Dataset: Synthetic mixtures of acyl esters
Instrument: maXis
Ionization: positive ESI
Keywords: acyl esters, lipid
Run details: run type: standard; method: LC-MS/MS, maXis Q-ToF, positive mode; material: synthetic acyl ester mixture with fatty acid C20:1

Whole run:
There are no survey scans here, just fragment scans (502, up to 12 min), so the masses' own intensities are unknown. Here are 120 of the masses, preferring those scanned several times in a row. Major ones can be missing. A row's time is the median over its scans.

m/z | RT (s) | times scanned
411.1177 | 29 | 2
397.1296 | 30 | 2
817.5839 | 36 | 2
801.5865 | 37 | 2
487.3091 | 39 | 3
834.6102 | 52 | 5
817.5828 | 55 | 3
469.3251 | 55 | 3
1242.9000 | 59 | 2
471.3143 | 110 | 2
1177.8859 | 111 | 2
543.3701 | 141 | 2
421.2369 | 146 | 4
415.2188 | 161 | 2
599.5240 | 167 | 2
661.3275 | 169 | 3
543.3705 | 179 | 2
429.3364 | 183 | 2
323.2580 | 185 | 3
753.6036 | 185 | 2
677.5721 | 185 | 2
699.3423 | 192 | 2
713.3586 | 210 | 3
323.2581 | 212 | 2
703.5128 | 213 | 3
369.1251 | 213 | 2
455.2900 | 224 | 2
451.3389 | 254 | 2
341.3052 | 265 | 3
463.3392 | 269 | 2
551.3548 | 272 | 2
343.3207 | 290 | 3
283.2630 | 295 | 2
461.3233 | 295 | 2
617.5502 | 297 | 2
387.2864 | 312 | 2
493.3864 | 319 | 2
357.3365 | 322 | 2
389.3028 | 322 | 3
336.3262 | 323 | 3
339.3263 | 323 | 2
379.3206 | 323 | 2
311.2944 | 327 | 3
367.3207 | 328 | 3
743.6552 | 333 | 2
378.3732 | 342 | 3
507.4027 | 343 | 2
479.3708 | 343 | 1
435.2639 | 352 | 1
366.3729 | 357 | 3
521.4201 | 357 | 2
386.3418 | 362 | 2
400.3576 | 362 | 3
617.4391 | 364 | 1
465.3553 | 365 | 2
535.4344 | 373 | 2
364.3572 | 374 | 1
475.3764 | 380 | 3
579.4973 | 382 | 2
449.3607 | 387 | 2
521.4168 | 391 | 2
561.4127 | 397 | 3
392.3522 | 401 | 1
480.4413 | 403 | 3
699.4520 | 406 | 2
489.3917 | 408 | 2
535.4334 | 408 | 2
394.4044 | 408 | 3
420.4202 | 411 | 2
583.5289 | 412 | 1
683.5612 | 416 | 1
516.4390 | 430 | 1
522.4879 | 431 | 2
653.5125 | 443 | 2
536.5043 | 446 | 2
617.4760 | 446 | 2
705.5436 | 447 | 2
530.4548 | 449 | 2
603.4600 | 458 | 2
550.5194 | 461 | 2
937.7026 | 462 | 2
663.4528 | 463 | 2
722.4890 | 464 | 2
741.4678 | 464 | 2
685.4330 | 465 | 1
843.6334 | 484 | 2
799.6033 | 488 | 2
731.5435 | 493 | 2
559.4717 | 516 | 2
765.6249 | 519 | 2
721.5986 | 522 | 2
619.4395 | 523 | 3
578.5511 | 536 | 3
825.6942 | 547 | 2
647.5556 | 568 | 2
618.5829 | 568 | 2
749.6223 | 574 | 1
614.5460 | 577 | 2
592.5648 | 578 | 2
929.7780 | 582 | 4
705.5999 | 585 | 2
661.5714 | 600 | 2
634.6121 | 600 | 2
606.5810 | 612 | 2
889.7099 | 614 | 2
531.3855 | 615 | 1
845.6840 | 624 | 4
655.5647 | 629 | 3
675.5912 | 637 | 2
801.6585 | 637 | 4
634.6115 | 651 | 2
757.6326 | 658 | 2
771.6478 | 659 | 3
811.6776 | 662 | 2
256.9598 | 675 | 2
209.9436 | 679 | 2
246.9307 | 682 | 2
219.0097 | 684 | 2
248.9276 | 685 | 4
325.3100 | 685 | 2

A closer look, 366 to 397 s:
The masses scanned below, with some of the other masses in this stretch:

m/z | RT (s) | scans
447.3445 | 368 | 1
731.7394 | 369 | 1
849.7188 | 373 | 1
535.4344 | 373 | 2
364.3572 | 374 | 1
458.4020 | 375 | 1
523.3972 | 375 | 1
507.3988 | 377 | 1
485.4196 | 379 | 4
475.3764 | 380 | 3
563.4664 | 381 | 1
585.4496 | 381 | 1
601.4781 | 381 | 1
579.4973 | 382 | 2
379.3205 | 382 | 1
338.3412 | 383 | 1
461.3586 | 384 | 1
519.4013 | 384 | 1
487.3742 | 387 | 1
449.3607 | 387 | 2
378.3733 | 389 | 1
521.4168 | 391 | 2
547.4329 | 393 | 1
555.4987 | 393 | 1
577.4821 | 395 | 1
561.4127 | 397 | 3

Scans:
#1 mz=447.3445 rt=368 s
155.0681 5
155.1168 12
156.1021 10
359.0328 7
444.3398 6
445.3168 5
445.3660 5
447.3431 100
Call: Composition C26H48NaO4+; not identified further. Another ion of the same compound would help confirm this.

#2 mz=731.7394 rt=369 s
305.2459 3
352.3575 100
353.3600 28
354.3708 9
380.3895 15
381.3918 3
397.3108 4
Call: Tentative formulas, best first: C48H95N2O2+, score 0.55. If right, neutral C48H94N2O2, [M+H]+. Under C48H95N2O2+: assigned product ions: 380.3895 C25H50NO+, 354.3708 C23H48NO+, 352.3575 C23H46NO+.

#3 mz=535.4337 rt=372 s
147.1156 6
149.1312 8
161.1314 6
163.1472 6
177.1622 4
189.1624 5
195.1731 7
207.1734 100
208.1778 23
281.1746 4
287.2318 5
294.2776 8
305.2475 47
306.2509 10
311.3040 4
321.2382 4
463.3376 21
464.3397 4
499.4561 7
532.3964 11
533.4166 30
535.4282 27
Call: Tentative composition C33H59O5+. Estimated probability 0.53.
Peak assignments:
  147.1156 C11H15+
  161.1314 C12H17+
  163.1472 C12H19+
  189.1624 C14H21+
  195.1731 C13H23O+
  207.1734 C14H23O+
  281.1746 C16H25O4+
  305.2475 C20H33O2+

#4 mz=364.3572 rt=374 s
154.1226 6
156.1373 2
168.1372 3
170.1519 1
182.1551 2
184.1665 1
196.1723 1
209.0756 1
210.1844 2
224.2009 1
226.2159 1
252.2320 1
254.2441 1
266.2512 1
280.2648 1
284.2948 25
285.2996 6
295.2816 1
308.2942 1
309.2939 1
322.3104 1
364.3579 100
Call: Tentative composition C24H46NO+. Estimated probability 0.83.
Peak assignments:
  154.1226 C9H16NO+
  156.1373 C9H18NO+
  168.1372 C10H18NO+ (loss of C14H28)
  210.1844 C13H24NO+ (loss of C11H22)
  224.2009 C14H26NO+ (loss of C10H20)
  284.2948 C18H38NO+ (loss of C6H8)
  308.2942 C20H38NO+ (loss of C4H8)
  364.3579 precursor

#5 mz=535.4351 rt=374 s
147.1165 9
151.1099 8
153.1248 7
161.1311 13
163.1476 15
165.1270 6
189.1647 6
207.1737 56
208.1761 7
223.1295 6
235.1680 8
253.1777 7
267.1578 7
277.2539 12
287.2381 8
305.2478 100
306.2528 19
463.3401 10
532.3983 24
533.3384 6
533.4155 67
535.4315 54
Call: Small ions: 165.1270 C11H17O+, 163.1476 C12H19+, 147.1165 C11H15+.

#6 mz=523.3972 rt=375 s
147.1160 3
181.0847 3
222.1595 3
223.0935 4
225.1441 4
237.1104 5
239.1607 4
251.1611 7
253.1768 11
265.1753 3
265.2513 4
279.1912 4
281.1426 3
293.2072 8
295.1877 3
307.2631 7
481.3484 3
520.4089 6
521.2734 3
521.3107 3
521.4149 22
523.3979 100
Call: Precursor loses C3H6 to 481.3484. Small ions: 147.1160 C11H15+.

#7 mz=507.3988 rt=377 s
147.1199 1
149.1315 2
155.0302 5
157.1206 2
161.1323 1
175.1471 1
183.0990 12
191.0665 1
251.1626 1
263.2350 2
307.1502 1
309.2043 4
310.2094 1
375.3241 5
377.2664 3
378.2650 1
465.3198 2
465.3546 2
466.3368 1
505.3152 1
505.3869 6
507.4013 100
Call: Small ions: 161.1323 C12H17+.

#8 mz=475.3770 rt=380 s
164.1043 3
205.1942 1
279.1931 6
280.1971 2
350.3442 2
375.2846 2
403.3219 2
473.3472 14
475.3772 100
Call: Tentative composition C28H52NaO4+. This scan alone may not settle the call.

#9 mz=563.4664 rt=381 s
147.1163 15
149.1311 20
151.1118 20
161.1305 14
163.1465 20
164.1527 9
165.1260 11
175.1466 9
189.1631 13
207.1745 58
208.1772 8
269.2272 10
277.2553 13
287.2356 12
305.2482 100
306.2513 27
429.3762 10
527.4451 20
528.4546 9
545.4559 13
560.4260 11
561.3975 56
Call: Ion C35H63O5+, likely [M+H]+ of C35H62O5; structure open. Estimated probability 0.84. Likely class: Fatty Acyls. This scan alone may not settle the call.
Peak assignments:
  147.1163 C11H15+
  151.1118 C10H15O+
  189.1631 C14H21+
  207.1745 C14H23O+
  287.2356 C20H31O+
  305.2482 C20H33O2+
  527.4451 C35H59O3+ (loss of 2 H2O)
  545.4559 C35H61O4+ (loss of H2O)

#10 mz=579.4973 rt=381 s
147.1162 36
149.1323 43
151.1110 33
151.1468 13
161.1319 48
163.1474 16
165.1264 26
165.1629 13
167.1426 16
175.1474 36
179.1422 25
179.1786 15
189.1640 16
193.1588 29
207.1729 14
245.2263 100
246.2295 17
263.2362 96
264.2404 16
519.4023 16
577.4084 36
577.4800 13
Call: [M+H]+ of C36H66O5; a weak lead is CCCCCCC(O)CC=CCCCCCCCC(=O)OC(CC=CCCCCCCCC(=O)O)CCCCCC or something close to it. Estimated probability 0.52. Likely class: Fatty Acyls.
Peak assignments:
  147.1162 C11H15+
  151.1110 C10H15O+
  161.1319 C12H17+
  163.1474 C12H19+
  165.1264 C11H17O+
  165.1629 C12H21+
  167.1426 C11H19O+
  175.1474 C13H19+
  179.1422 C12H19O+
  179.1786 C13H23+
  189.1640 C14H21+
  193.1588 C13H21O+
  245.2263 C18H29+
  263.2362 C18H31O+
Chance of each structure for C36H66O5 [M+H]+:
  CCCCCCC(O)CC=CCCCCCCCC(=O)OC(CC=CCCCCCCCC(=O)O)CCCCCC (10%)
  CCCCCCC(CC=CCCCCCCCC(=O)O)OC(CC=CCCCCCCCC(=O)O)CCCCCC (7%)
  CCCCCC=CCC(CCCCCCCCC(=O)O)OC(CC=CCCCCC)CCCCCCCCC(=O)O (5%)
  10-[(Z)-10-hydroxyoctadec-12-enoyl]oxyoctadec-12-enoic acid, CCCCCC=CCC(O)CCCCCCCCC(=O)OC(CC=CCCCCC)CCCCCCCCC(=O)O (4%)
  CCCCCC=CCCC(CCCCCCCC(=O)O)OC(CCC=CCCCCC)CCCCCCCC(=O)O (3%)
  none of these (71%)

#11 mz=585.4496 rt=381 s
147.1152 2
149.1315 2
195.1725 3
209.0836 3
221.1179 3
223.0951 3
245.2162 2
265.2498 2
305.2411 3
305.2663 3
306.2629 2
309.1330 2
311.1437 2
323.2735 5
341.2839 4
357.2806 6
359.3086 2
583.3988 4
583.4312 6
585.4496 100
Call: Elutes with scan 9, and together they fit one molecule, C35H62O5, as [M+H]+ there and [M+Na]+ here. That would make the ion C35H62NaO5+.

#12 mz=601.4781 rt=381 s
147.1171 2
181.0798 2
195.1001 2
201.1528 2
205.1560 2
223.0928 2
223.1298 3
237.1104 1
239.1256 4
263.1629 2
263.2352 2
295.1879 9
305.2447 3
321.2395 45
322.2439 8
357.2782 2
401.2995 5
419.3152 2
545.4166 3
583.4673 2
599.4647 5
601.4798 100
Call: Comes out with scan 10, and the two masses fit one molecule, C36H66O5, as [M+H]+ there and [M+Na]+ here. The ion is then C36H66NaO5+.
Peak assignments:
  223.0928 C10H16NaO4+
  223.1298 C11H20NaO3+
  239.1256 C11H20NaO4+
  295.1879 C15H28NaO4+
  305.2447 C18H34NaO2+
  321.2395 C18H34NaO3+
  419.3152 C26H43O4+
  545.4166 C32H58NaO5+ (loss of C4H8)
  601.4798 precursor

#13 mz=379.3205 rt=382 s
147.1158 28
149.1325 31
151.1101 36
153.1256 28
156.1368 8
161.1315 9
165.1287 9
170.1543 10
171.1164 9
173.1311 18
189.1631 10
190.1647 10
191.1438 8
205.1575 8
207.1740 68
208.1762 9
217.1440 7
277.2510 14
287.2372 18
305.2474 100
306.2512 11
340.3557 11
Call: Ion C24H43O3+, likely [M+H]+ of C24H42O3; structure open. Estimated probability 0.83.
Peak assignments:
  147.1158 C11H15+
  161.1315 C12H17+
  171.1164 C13H15+
  189.1631 C14H21+ (loss of C10H22O3)
  205.1575 C14H21O+ (loss of C10H22O2)
  207.1740 C14H23O+ (loss of C10H20O2)
  277.2510 C19H33O+ (loss of C5H10O2)
  305.2474 C20H33O2+ (loss of C4H10O)

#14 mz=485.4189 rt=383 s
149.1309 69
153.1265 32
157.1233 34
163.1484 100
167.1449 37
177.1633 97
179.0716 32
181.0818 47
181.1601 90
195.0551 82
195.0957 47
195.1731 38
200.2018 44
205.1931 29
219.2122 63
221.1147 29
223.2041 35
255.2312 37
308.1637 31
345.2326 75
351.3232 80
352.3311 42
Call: Tentative composition C29H57O5+. This scan alone may not settle the call.

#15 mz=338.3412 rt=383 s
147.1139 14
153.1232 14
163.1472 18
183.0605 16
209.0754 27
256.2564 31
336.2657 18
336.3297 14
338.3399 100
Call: Tentative composition C22H44NO+. This scan alone may not settle the call.

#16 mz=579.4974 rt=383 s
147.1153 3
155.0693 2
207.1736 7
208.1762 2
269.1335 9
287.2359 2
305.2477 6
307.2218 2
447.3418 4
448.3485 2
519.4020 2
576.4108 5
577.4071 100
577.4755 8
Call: Composition C36H67O5+; not identified further. This scan alone may not settle the call. Some main peaks are unassigned, so the spectrum may be mixed.

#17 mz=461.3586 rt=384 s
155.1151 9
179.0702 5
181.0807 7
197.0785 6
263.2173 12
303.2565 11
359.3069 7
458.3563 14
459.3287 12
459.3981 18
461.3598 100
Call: Tentative composition C27H50NaO4+. Another ion of the same compound would help confirm this.

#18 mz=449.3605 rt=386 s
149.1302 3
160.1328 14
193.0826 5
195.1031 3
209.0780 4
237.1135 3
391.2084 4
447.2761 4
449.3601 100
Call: Composition C26H50NaO4+; not identified further. Another ion of the same compound would help confirm this.

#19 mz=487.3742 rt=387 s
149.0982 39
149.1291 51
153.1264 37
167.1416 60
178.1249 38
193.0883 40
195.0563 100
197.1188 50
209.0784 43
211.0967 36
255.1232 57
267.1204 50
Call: Tentative composition C29H52NaO4+. Another ion of the same compound would help confirm this.

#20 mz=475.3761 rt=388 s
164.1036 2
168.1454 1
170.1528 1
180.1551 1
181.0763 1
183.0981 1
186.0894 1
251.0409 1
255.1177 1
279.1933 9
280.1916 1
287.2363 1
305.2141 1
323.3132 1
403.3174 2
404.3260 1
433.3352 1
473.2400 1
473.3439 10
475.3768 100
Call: Tentative composition C28H52NaO4+. Another ion of the same compound would help confirm this. Estimated probability 0.82.
Peak assignments:
  183.0981 C8H16NaO3+
  279.1933 C15H28NaO3+ (loss of C13H24O)
  403.3174 C24H44NaO3+ (loss of C4H8O)
  475.3768 precursor

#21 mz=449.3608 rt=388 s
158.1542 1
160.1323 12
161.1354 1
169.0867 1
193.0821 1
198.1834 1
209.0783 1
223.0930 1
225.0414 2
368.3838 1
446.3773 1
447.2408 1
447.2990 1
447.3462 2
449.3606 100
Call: Composition C26H50NaO4+; not identified further. Another ion of the same compound would help confirm this.

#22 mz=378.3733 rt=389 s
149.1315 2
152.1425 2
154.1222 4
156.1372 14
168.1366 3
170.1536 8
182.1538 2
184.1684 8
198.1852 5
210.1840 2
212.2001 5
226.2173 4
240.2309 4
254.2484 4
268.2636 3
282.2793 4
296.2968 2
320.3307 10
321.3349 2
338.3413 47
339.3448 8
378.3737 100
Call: Ion C25H48NO+, likely [M+H]+ of C25H47NO; structure open. Estimated probability 0.83.
Peak assignments:
  152.1425 C10H18N+
  154.1222 C9H16NO+
  156.1372 C9H18NO+
  170.1536 C10H20NO+
  182.1538 C11H20NO+ (loss of C14H28)
  184.1684 C11H22NO+ (loss of C14H26)
  198.1852 C12H24NO+ (loss of C13H24)
  212.2001 C13H26NO+ (loss of C12H22)
  240.2309 C15H30NO+ (loss of C10H18)
  254.2484 C16H32NO+ (loss of C9H16)
  268.2636 C17H34NO+ (loss of C8H14)
  282.2793 C18H36NO+ (loss of C7H12)
  320.3307 C22H42N+ (loss of C3H6O)
  338.3413 C22H44NO+ (loss of C3H4)
  378.3737 precursor
Chance of each structure for C25H47NO [M+H]+:
  N-heptyloctadeca-9,12-dienamide, CCCCCC=CCC=CCCCCCCCC(=O)NCCCCCCC (45%)
  amylamine-C20:2, CCCCCC=CCC=CCCCCCCCCCC(=O)NCCCCC (11%)
  none of these (44%)

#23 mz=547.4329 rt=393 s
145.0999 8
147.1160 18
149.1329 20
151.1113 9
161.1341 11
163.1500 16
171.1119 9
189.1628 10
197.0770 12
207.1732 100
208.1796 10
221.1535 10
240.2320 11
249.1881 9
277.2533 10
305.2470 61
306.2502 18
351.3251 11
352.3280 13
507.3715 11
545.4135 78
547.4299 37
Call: Small ions: 151.1113 C10H15O+, 147.1160 C11H15+.

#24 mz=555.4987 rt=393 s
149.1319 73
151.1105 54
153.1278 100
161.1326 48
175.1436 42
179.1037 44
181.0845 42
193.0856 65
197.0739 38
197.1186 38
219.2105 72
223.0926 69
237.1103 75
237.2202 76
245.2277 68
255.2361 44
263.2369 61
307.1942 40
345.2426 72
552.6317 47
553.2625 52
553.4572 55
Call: Tentative composition C34H67O5+.

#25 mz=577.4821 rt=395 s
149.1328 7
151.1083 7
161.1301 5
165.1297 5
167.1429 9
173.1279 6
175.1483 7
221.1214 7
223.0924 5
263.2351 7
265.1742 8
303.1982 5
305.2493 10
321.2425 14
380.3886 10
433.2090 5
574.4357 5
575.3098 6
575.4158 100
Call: Tentative composition C34H66NaO5+. Another ion of the same compound would help confirm this. Some main peaks are unassigned, so the spectrum may be mixed.

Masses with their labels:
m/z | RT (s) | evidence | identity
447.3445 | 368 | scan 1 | probably C26H48NaO4+
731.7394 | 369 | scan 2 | unknown
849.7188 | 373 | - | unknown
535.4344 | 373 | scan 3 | tentatively C33H59O5+
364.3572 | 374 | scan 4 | tentatively C24H46NO+
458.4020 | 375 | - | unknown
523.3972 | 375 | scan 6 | unknown
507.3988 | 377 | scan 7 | unknown
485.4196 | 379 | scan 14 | tentatively C29H57O5+
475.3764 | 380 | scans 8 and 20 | tentatively C28H52NaO4+
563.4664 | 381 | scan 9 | probably C35H62O5 [M+H]+
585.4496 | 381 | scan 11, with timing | probably [M+Na]+ of the molecule that gives 563.4664 (C35H62O5)
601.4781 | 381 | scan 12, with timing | probably [M+Na]+ of the molecule that gives 579.4973 (C36H66O5)
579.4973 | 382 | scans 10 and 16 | tentatively CCCCCCC(O)CC=CCCCCCCCC(=O)OC(CC=CCCCCCCCC(=O)O)CCCCCC or an isomer, C36H66O5 [M+H]+
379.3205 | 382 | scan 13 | probably C24H42O3 [M+H]+
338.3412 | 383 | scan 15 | tentatively C22H44NO+
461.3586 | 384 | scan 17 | tentatively C27H50NaO4+
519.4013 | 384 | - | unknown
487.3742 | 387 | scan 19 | tentatively C29H52NaO4+
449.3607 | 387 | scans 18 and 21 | probably C26H50NaO4+
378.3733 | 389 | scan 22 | probably C25H47NO [M+H]+
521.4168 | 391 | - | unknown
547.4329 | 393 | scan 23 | unknown
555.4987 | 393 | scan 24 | tentatively C34H67O5+
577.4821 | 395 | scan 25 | tentatively C34H66NaO5+ (the spectrum may be mixed)
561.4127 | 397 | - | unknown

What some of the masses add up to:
- At 381 s, 2 masses probably come from one molecule, C35H62O5: 563.4664 [M+H]+ and 585.4496 [M+Na]+.
- At 382 s, 2 masses probably come from one molecule, tentatively CCCCCCC(O)CC=CCCCCCCCC(=O)OC(CC=CCCCCCCCC(=O)O)CCCCCC or an isomer (C36H66O5): 579.4973 [M+H]+ and 601.4781 [M+Na]+.